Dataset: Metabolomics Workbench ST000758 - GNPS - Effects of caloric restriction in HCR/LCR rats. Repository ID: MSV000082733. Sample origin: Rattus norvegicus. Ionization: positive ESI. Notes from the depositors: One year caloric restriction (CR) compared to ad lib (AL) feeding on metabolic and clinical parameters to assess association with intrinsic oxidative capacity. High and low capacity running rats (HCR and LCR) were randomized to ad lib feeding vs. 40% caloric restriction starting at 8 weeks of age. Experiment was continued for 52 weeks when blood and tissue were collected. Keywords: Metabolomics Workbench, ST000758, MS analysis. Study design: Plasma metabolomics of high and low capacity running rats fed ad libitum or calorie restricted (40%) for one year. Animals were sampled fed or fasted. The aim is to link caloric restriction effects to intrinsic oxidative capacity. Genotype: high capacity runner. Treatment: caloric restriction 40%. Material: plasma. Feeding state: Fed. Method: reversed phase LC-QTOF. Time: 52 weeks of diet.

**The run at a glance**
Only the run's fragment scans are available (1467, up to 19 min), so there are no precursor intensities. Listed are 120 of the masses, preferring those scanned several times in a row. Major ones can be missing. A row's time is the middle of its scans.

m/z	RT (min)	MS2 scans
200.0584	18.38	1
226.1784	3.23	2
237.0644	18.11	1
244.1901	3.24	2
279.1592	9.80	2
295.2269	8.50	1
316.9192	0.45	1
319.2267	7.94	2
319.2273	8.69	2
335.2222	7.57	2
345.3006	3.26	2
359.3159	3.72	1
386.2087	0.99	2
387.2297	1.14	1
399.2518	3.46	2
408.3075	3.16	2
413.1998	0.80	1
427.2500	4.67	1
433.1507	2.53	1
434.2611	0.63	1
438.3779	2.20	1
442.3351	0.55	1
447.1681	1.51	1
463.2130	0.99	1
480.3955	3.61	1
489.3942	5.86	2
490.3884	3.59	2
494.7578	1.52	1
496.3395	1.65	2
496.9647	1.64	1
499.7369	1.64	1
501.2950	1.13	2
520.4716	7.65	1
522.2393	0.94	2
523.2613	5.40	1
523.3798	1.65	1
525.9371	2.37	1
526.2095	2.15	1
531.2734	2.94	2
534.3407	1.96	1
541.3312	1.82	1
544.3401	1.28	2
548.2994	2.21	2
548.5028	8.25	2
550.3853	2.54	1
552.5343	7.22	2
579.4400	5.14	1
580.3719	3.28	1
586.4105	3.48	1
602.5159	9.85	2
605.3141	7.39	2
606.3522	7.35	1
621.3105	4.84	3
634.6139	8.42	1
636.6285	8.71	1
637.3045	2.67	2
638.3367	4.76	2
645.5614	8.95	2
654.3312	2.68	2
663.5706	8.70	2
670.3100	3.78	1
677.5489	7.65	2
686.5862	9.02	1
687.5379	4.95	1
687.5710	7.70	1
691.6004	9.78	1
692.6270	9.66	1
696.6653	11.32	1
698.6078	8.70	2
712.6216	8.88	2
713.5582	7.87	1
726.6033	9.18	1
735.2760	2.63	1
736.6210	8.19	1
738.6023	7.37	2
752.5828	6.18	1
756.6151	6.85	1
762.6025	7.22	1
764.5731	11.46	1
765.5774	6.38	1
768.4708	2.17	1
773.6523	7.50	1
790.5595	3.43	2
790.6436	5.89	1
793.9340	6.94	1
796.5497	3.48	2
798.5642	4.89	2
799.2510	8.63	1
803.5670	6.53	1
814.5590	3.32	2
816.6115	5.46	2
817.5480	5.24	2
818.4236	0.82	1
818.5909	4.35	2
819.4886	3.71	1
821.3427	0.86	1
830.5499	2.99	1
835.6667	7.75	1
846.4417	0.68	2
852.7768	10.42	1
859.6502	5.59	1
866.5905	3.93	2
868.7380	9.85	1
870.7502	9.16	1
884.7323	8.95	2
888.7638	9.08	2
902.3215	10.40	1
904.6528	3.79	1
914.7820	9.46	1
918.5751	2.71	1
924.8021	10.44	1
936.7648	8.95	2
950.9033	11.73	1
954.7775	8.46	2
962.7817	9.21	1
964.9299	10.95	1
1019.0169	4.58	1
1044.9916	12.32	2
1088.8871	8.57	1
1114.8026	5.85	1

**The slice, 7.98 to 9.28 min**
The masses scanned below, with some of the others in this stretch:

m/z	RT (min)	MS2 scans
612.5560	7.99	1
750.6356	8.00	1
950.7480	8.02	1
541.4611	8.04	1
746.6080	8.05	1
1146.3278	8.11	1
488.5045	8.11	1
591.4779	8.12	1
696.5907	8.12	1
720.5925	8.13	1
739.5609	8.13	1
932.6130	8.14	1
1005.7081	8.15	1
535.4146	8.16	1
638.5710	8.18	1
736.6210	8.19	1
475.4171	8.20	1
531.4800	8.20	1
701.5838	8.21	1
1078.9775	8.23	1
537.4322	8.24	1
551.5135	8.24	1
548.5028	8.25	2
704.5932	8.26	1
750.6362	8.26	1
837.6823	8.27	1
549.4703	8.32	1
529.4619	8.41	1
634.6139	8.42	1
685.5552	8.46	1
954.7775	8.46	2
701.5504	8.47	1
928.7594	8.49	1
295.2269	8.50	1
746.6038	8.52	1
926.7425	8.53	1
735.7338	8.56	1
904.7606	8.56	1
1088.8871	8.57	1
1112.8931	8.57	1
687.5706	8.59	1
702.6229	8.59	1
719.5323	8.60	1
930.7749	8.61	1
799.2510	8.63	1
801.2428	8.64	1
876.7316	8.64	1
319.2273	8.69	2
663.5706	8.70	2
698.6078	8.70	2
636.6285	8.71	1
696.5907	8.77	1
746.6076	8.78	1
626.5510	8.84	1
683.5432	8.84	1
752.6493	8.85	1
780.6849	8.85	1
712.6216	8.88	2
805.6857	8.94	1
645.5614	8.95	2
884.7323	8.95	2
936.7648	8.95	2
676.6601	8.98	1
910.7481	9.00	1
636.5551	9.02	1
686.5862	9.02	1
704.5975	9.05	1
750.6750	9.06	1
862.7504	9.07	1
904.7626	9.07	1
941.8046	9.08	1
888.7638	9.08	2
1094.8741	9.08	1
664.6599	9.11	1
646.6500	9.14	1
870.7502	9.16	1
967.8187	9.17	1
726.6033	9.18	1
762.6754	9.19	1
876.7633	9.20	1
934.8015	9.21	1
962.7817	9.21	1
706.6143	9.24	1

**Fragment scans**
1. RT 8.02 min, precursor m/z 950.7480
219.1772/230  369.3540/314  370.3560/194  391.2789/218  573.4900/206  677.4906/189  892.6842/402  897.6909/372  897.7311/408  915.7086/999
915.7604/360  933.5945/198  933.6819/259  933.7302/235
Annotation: Ion formula probably C57H101NNaO8+. Another ion of the same compound would help confirm this. Confidence 0.74.
Assigned peaks: 369.3540: C27H45+; 677.4906: C39H67NO8+•

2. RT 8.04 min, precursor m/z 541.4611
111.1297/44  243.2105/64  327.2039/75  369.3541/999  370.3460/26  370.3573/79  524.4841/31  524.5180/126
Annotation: Ion formula probably C36H61O3+. A better scan would help confirm this. Confidence 0.82.
Assigned peaks: 243.2105: C18H27+; 369.3541: C27H45+
Candidates for C36H60O3 [M+H]+, with the chance of each: CC(C)CCCC(C)C1CCC2C3CC=C4CC(OC(=O)CCCCCCCC=O)CCC4(C)C3CCC12C, p=0.24; CC(=O)CCCCCCC(=O)OC1CCC2(C)C(=CCC3C2CCC2(C)C(C(C)CCCC(C)C)CCC32)C1, p=0.08; something else, p=0.68

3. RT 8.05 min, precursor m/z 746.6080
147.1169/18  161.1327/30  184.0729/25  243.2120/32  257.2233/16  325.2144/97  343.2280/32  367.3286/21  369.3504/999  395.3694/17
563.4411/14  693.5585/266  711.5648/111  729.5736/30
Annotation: Probably CE 22:6;O2, C49H76O4, as [M+NH4]+. Confidence 0.82.
Assigned peaks: 369.3504: C27H45+; 693.5585: C49H73O2+ (loss of 2 H2O + NH3)

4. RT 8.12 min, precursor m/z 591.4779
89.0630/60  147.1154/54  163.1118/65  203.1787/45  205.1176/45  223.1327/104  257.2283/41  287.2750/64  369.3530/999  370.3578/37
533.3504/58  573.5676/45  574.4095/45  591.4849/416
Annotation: Tentatively Cc1ccc(OCCCCCC(=O)OC2CCC3(C)C(=CCC4C3CCC3(C)C(C(C)CCCC(C)C)CCC43)C2)cc1 or a related isomer (C40H62O3, [M+H]+). Confidence 0.51. Class: Steroids and steroid derivatives. A better scan would help confirm this.
Assigned peaks: 163.1118: C11H15O+; 203.1787: C15H23+; 223.1327: C13H19O3+; 257.2283: C19H29+; 287.2750: C21H35+; 369.3530: C27H45+; 591.4849: C40H63O3+ precursor
Candidates for C40H62O3 [M+H]+, with the chance of each: Cc1ccc(OCCCCCC(=O)OC2CCC3(C)C(=CCC4C3CCC3(C)C(C(C)CCCC(C)C)CCC43)C2)cc1, p=0.20; CCCCCCOc1ccc(C(=O)OC2CCC3(C)C(=CCC4C3CCC3(C)C(C(C)CCCC(C)C)CCC43)C2)cc1, p=0.18; CCCCCCCCC1CCC2C3CC=C4CC(OC(=O)Oc5ccc(CCCCCC)cc5)CCC4(C)C3CCC12C, p=0.07; CCCCCCOc1ccccc1C(=O)OC1CCC2(C)C(=CCC3C2CCC2(C)C(C(C)CCCC(C)C)CCC32)C1, p=0.05; something else, p=0.50

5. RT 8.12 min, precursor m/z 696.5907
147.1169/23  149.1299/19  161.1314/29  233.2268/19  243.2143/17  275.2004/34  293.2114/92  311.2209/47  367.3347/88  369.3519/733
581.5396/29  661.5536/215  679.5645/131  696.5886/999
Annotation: Best formula C43H79NO4 as [M+Na]+; not identified further.
Assigned peaks: 293.2114: C18H29O3+; 679.5645: C43H76NaO4+ (loss of NH3); 696.5886: C43H79NNaO4+ precursor

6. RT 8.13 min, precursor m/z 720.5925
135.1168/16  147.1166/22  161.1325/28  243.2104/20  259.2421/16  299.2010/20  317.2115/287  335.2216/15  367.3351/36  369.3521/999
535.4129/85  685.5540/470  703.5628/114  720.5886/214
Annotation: [M+NH4]+ of C47H74O4; best candidate, uncertain: CCCCCC(O)C=CC1C(=O)C=CC1CC=CCCCC(=O)OC1CCC2(C)C(=CCC3C2CCC2(C)C(C(C)CCCC(C)C)CCC32)C1. Confidence 0.59.
Assigned peaks: 317.2115: C20H29O3+; 369.3521: C27H45+; 535.4129: C36H55O3+; 685.5540: C47H73O3+ (loss of H2O + NH3); 720.5886: C47H78NO4+ precursor
Candidates for C47H74O4 [M+NH4]+, with the chance of each: CCCCCC(O)C=CC1C(=O)C=CC1CC=CCCCC(=O)OC1CCC2(C)C(=CCC3C2CCC2(C)C(C(C)CCCC(C)C)CCC32)C1, p=0.59; something else, p=0.41

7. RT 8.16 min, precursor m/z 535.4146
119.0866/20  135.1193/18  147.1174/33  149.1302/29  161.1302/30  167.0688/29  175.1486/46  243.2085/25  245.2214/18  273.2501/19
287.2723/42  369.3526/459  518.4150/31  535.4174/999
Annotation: Ion C36H55O3+, likely [M+H]+ of C36H54O3; structure open. Confidence 0.76.
Assigned peaks: 119.0866: C9H11+; 147.1174: C11H15+; 175.1486: C13H19+; 287.2723: C21H35+; 369.3526: C27H45+; 535.4174: C36H55O3+ precursor
Candidates for C36H54O3 [M+H]+, with the chance of each: CCOc1ccc(C(=O)OC2CCC3(C)C(=CCC4C3CCC3(C)C(C(C)CCCC(C)C)CCC43)C2)cc1, p=0.23; CC(C)CCCC(C)C1CCC2C3CC=C4CC(OC(=O)C(C)Oc5ccccc5)CCC4(C)C3CCC12C, p=0.10; CCCCCCCCC1CCC2C3CC=C4CC(OC(=O)C(C)Oc5ccccc5)CCC4(C)C3CCC12C, p=0.10; CCc1cccc(OC(=O)OC2CCC3(C)C(=CCC4C3CCC3(C)C(C(C)CCCC(C)C)CCC43)C2)c1, p=0.09; CCCCCCCCC1CCC2C3CC=C4CC(OC(=O)Oc5cccc(CC)c5)CCC4(C)C3CCC12C, p=0.07; something else, p=0.41

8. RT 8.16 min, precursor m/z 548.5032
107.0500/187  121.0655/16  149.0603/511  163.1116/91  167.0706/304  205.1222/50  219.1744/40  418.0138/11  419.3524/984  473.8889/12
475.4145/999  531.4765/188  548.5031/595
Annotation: The ion is C35H66NO3+. Confidence 1.00.
Assigned peaks: 107.0500: C7H7O+; 149.0603: C9H9O2+; 163.1116: C11H15O+; 167.0706: C9H11O3+; 205.1222: C13H17O2+; 219.1744: C15H23O+; 419.3524: C27H47O3+; 475.4145: C31H55O3+ (loss of C4H11N); 531.4765: C35H63O3+ (loss of NH3); 548.5031: C35H66NO3+ precursor

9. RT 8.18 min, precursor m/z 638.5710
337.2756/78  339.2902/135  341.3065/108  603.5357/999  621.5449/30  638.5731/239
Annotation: Ion C39H76NO5+, likely [M+NH4]+ of C39H72O5; structure open. Confidence 0.89.
Assigned peaks: 337.2756: C21H37O3+; 339.2902: C21H39O3+; 341.3065: C21H41O3+; 603.5357: C39H71O4+ (loss of H2O + NH3); 638.5731: C39H76NO5+ precursor

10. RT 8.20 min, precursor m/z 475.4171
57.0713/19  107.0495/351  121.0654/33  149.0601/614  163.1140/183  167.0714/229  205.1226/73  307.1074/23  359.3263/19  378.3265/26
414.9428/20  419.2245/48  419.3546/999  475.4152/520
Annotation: Tentatively octadecyl 3-(3-tert-butyl-4-hydroxyphenyl)propanoate, CCCCCCCCCCCCCCCCCCOC(=O)CCc1ccc(O)c(C(C)(C)C)c1 or a related isomer (C31H54O3, [M+H]+). Confidence 0.58.
Assigned peaks: 107.0495: C7H7O+; 149.0601: C9H9O2+; 167.0714: C9H11O3+; 205.1226: C13H17O2+; 419.3546: C27H47O3+ (loss of C4H8); 475.4152: C31H55O3+ precursor

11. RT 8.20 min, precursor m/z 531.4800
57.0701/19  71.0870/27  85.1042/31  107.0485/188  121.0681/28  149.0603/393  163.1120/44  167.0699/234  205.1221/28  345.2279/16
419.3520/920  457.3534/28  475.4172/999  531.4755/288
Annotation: [M+H]+ of C35H62O3; probably Irganox 1076, CCCCCCCCCCCCCCCCCCOC(=O)CCc1cc(C(C)(C)C)c(O)c(C(C)(C)C)c1 or a near isomer. Confidence 0.77. Class: Fatty Acyls.
Assigned peaks: 107.0485: C7H7O+; 149.0603: C9H9O2+; 163.1120: C11H15O+; 167.0699: C9H11O3+; 419.3520: C27H47O3+; 475.4172: C31H55O3+ (loss of C4H8); 531.4755: C35H63O3+ precursor

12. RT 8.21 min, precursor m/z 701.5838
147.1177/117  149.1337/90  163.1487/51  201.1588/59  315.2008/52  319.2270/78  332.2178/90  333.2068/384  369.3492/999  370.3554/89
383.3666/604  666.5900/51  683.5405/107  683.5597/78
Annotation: Small ions: 163.1487 C12H19+, 149.1337 C11H17+, 147.1177 C11H15+.

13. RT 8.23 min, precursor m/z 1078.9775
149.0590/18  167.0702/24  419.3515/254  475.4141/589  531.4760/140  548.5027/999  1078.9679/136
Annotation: Elutes with scan 11, and together they fit one molecule, C35H62O3, as [M+H]+ there and [2M+NH4]+ here. So this ion is probably C70H128NO6+.

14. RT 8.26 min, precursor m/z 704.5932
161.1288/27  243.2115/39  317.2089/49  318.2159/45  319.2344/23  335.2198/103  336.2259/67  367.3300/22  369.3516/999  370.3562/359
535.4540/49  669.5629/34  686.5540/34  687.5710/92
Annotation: Ion formula probably C47H78NO3+. Confidence 0.58.
Assigned peaks: 369.3516: C27H45+; 535.4540: C37H59O2+; 687.5710: C47H75O3+ (loss of NH3)

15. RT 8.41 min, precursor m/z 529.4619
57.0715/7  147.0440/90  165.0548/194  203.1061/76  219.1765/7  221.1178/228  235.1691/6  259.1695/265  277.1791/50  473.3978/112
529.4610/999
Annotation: Tentatively CCCCCCCCCCCCCCCCCCOC(=O)C=Cc1cc(C(C)(C)C)c(O)c(C(C)(C)C)c1 or a related isomer (C35H60O3, [M+H]+). Confidence 0.67.
Assigned peaks: 147.0440: C9H7O2+; 165.0548: C9H9O3+; 203.1061: C13H15O2+; 221.1178: C13H17O3+; 259.1695: C17H23O2+; 277.1791: C17H25O3+; 473.3978: C31H53O3+ (loss of C4H8); 529.4610: C35H61O3+ precursor

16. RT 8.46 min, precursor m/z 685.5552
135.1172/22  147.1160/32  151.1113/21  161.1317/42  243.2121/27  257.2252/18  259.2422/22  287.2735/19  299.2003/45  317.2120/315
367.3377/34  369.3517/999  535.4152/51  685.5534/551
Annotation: Ion formula probably C47H73O3+. Confidence 0.57.
Assigned peaks: 299.2003: C20H27O2+; 317.2120: C20H29O3+; 369.3517: C27H45+; 535.4152: C36H55O3+; 685.5534: C47H73O3+ precursor
Candidates, with the chance of each: CCCCCC(O)C=CC1C(=O)C=CC1CC=CCCCC(=O)OC1CCC2(C)C(=CCC3C2CCC2(C)C(C(C)CCCC(C)C)CCC32)C1 as [M+H-H2O]+, p=0.12; CCCCCC=CC=C1C(=O)C=CC1CC=CCCCC(=O)OC1CCC2(C)C(=CCC3C2CCC2(C)C(C(C)CCCC(C)C)CCC32)C1 as [M+H]+ (in silico), p=0.05; CCCCCC(O)C=CC1C(O)CC(=O)C1CC=CCCCC(=O)OC1CCC2(C)C(=CCC3C2CCC2(C)C(C(C)CCCC(C)C)CCC32)C1 as [M+H-2H2O]+, p=0.05; something else, p=0.78

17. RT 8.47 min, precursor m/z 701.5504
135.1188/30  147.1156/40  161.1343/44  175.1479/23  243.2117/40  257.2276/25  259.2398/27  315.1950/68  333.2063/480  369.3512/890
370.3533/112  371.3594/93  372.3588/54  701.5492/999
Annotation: Ion formula probably C47H73O4+. Confidence 0.58.
Assigned peaks: 243.2117: C18H27+; 315.1950: C20H27O3+; 333.2063: C20H29O4+; 369.3512: C27H45+; 701.5492: C47H73O4+ precursor
Candidates for C47H72O4 [M+H]+, with the chance of each: CCCCC1CCC(c2ccc(OC(=O)CCC(=O)OC3CCC4(C)C(=CCC5C4CCC4(C)C(C(C)CCCC(C)C)CCC54)C3)cc2)CC1, p=0.08; CC(C)CCCC(C)C1CCC2C3CC=C4CC(OC(=O)CCCC=CCC5C=CC(=O)C5=CC=CCCCCCO)CCC4(C)C3CCC12C (in silico), p=0.07; something else, p=0.85

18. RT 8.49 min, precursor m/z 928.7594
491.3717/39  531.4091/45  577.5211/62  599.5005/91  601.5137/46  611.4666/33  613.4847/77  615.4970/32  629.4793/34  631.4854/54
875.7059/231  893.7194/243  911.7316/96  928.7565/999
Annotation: Ion formula probably C57H102NO8+.

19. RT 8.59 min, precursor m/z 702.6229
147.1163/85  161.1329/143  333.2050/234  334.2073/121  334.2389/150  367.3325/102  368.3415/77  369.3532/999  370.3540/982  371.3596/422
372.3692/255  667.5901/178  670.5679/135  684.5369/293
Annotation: Precursor loses H2O + NH3 to 667.5901. Small ions: 161.1329 C12H17+, 147.1163 C11H15+.

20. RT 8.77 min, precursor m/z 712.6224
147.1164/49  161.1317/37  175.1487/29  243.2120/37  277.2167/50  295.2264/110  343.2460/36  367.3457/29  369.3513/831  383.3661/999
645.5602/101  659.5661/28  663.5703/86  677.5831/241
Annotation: Ion formula probably C46H82NO4+. Confidence 0.65.
Assigned peaks: 147.1164: C11H15+; 277.2167: C18H29O2+; 295.2264: C18H31O3+; 369.3513: C27H45+; 383.3661: C28H47+; 645.5602: C45H73O2+; 663.5703: C45H75O3+
Candidates for C46H78O4 [M+NH4]+, with the chance of each: CCCCCCCCC=CCCCCCCCC(=O)OC(=O)OC1CCC2(C)C(=CCC3C2CCC2(C)C(C(C)CCCC(C)C)CCC32)C1, p=0.26; CCCCCC=CC=CC(CCCCCCCC(=O)OC1CCC2(C)C(=CCC3C2CCC2(C)C(C(C)CCC(C)C(C)C)CCC32)C1)OO (in silico), p=0.04; something else, p=0.70

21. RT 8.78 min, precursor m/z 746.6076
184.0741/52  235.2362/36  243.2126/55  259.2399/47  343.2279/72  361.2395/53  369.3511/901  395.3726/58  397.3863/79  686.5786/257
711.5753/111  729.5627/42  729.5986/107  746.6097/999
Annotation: Probably CE 22:6;O2, C49H76O4, as [M+NH4]+. Confidence 0.74.
Assigned peaks: 243.2126: C18H27+; 343.2279: C22H31O3+; 361.2395: C22H33O4+; 369.3511: C27H45+; 711.5753: C49H75O3+ (loss of H2O + NH3); 746.6097: C49H80NO4+ precursor

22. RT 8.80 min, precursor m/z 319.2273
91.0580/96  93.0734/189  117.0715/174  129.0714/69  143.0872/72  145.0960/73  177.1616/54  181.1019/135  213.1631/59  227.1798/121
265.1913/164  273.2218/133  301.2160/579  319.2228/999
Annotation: Precursor loses CH2O2 to 273.2218.

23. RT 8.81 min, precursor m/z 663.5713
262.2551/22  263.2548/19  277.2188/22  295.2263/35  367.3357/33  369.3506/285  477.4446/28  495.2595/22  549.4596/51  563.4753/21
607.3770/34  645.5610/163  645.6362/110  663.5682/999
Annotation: Ion C45H75O3+, likely [M+H]+ of C45H74O3; structure open. Confidence 0.90.
Assigned peaks: 295.2263: C18H31O3+; 367.3357: C27H43+; 369.3506: C27H45+; 477.4446: C35H57+; 645.5610: C45H73O2+ (loss of H2O); 663.5682: C45H75O3+ precursor

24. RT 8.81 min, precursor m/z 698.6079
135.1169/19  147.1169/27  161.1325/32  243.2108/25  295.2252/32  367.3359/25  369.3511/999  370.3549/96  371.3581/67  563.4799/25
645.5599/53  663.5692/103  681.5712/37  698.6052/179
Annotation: Ion C45H80NO4+, likely [M+NH4]+ of C45H76O4; structure open. Confidence 0.93.
Assigned peaks: 369.3511: C27H45+; 645.5599: C45H73O2+ (loss of 2 H2O + NH3); 663.5692: C45H75O3+ (loss of H2O + NH3); 698.6052: C45H80NO4+ precursor

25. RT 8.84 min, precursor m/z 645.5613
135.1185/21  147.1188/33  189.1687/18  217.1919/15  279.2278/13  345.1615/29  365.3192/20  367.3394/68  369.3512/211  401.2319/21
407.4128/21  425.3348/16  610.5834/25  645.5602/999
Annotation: Probably CE 18:4, C45H72O2, as [M+H]+. Confidence 0.80.
Assigned peaks: 365.3192: C27H41+; 369.3512: C27H45+; 645.5602: C45H73O2+ precursor

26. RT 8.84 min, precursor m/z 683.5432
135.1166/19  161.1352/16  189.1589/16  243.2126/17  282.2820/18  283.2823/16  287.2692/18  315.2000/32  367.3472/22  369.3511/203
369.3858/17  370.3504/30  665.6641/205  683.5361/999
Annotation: Small ions: 135.1166 C10H15+.

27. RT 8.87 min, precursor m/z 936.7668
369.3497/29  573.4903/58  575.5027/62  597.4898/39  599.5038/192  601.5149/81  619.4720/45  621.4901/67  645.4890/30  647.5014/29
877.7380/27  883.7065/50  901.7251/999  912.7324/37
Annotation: Ion formula probably C59H102NO7+.
Assigned peaks: 573.4903: C37H65O4+; 575.5027: C37H67O4+; 599.5038: C39H67O4+; 619.4720: C41H63O4+; 621.4901: C41H65O4+; 901.7251: C59H97O6+ (loss of H2O + NH3)

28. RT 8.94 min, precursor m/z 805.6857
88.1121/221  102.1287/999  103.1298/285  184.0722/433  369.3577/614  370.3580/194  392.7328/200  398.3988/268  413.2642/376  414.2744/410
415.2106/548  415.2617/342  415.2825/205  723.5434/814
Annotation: Small ions: 102.1287 C6H16N+, 88.1121 C5H14N+.

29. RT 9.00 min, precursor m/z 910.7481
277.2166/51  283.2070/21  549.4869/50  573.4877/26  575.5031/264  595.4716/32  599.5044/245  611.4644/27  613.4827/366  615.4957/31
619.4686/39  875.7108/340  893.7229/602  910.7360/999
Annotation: The ion is C55H101NNaO7+. Another ion of the same compound would help confirm this. Confidence 0.97.
Assigned peaks: 277.2166: C18H29O2+; 595.4716: C37H64NaO4+; 611.4644: C37H64NaO5+; 615.4957: C37H68NaO5+; 893.7229: C55H98NaO7+ (loss of NH3)

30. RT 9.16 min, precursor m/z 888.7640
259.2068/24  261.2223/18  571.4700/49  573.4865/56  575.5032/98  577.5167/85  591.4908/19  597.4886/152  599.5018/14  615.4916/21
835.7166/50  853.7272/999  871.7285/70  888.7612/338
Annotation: Ion C55H102NO7+, likely [M+NH4]+ of C55H98O7; structure open. Confidence 0.99. Class: Glycerolipids.
Assigned peaks: 571.4700: C37H63O4+; 573.4865: C37H65O4+; 575.5032: C37H67O4+; 835.7166: C55H95O5+ (loss of 2 H2O + NH3); 853.7272: C55H97O6+ (loss of H2O + NH3); 888.7612: C55H102NO7+ precursor

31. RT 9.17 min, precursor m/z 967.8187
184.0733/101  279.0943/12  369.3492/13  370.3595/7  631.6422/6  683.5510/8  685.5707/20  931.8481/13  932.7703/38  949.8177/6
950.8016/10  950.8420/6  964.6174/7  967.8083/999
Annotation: Ion formula probably C57H112N2O7P+.
Assigned peaks: 184.0733: C5H15NO4P+; 369.3492: C22H45N2O2+; 631.6422: C43H83O2+; 683.5510: C39H76N2O5P+

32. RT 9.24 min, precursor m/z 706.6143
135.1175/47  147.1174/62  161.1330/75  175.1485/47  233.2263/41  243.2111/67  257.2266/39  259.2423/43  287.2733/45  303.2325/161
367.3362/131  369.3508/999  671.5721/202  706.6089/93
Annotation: The ion is C47H80NO3+. Confidence 1.00.
Assigned peaks: 135.1175: C10H15+; 147.1174: C11H15+; 161.1330: C12H17+; 175.1485: C13H19+; 233.2263: C17H29+; 243.2111: C18H27+; 259.2423: C19H31+; 287.2733: C21H35+; 303.2325: C20H31O2+; 367.3362: C27H43+; 369.3508: C27H45+; 706.6089: C47H80NO3+ precursor

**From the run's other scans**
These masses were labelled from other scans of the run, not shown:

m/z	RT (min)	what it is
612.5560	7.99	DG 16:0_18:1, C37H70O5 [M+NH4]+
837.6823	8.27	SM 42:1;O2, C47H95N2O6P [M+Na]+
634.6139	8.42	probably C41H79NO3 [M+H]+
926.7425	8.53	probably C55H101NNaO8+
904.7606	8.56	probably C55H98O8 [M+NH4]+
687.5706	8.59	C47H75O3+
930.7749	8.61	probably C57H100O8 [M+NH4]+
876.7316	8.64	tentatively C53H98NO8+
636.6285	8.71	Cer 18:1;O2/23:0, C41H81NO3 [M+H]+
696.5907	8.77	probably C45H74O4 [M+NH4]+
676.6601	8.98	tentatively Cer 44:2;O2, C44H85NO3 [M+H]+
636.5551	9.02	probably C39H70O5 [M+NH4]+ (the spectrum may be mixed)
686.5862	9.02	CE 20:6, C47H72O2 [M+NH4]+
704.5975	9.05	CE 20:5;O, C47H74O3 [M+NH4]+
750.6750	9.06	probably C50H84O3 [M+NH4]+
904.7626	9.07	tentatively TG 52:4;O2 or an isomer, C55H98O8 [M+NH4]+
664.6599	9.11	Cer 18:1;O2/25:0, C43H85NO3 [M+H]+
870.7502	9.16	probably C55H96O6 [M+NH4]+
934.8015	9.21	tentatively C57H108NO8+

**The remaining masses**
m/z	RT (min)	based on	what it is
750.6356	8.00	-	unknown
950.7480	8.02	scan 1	tentatively C57H101NNaO8+
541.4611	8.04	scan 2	tentatively C36H61O3+
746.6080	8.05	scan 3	likely CE 22:6;O2, C49H76O4 [M+NH4]+
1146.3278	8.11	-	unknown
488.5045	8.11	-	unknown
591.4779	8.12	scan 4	tentatively Cc1ccc(OCCCCCC(=O)OC2CCC3(C)C(=CCC4C3CCC3(C)C(C(C)CCCC(C)C)CCC43)C2)cc1 or an isomer, C40H62O3 [M+H]+
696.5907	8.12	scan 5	probably C43H79NO4 [M+Na]+
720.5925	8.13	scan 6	tentatively CCCCCC(O)C=CC1C(=O)C=CC1CC=CCCCC(=O)OC1CCC2(C)C(=CCC3C2CCC2(C)C(C(C)CCCC(C)C)CCC32)C1, C47H74O4 [M+NH4]+
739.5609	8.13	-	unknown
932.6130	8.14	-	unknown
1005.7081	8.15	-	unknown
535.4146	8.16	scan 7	probably C36H54O3 [M+H]+
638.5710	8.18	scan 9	probably C39H72O5 [M+NH4]+
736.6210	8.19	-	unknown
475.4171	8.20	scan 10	tentatively octadecyl 3-(3-tert-butyl-4-hydroxyphenyl)propanoate or an isomer, C31H54O3 [M+H]+, usually a lab contaminant
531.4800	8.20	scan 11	likely Irganox 1076 or an isomer, C35H62O3 [M+H]+, usually a lab contaminant
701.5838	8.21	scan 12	unknown
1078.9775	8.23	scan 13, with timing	probably [2M+NH4]+ of the molecule that gives 531.4800 (likely Irganox 1076 or an isomer), usually a lab contaminant
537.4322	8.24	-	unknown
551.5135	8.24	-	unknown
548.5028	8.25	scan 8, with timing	probably [M+NH4]+ of the molecule that gives 531.4800 (likely Irganox 1076 or an isomer), usually a lab contaminant
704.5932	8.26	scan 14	tentatively C47H78NO3+
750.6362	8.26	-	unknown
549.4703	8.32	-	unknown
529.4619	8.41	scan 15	tentatively CCCCCCCCCCCCCCCCCCOC(=O)C=Cc1cc(C(C)(C)C)c(O)c(C(C)(C)C)c1 or an isomer, C35H60O3 [M+H]+, usually a lab contaminant
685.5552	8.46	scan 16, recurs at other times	tentatively C47H73O3+ (perhaps background, or a peak's tail)
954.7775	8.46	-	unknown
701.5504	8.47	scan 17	tentatively C47H73O4+
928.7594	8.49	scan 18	tentatively C57H102NO8+
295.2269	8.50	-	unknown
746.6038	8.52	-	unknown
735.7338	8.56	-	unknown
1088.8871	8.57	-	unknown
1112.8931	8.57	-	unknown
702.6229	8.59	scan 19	unknown
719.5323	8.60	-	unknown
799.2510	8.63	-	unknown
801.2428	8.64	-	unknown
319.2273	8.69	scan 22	unknown
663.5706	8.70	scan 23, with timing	probably [M+H-H2O]+ of the molecule that gives 698.6078 (C45H76O4)
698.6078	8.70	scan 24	probably C45H76O4 [M+NH4]+
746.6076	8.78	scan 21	likely CE 22:6;O2, C49H76O4 [M+NH4]+
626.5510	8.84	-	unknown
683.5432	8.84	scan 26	unknown
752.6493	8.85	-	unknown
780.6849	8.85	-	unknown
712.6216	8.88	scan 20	tentatively C46H82NO4+
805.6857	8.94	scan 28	unknown
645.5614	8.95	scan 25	likely CE 18:4, C45H72O2 [M+H]+
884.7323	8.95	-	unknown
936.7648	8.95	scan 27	tentatively C59H102NO7+
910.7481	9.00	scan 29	probably C55H101NNaO7+
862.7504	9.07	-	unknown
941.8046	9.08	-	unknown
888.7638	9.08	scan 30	probably C55H98O7 [M+NH4]+
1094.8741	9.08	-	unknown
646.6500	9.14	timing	probably [M+H-H2O]+ of the molecule that gives 664.6599 (Cer 18:1;O2/25:0)
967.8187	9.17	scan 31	tentatively C57H112N2O7P+
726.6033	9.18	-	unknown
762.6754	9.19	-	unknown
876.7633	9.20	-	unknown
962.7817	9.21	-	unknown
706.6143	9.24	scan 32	C47H80NO3+

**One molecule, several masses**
- At 8.20 min, 3 masses probably come from one molecule, likely Irganox 1076 or an isomer (C35H62O3), usually a lab contaminant: 531.4800 [M+H]+, 548.5028 [M+NH4]+ and 1078.9775 [2M+NH4]+.
- At 8.70 min, 2 masses probably come from one molecule, C45H76O4: 698.6078 [M+NH4]+ and 663.5706 [M+H-H2O]+.
- At 9.11 min, 2 masses probably come from one molecule, Cer 18:1;O2/25:0 (C43H85NO3): 664.6599 [M+H]+ and 646.6500 [M+H-H2O]+.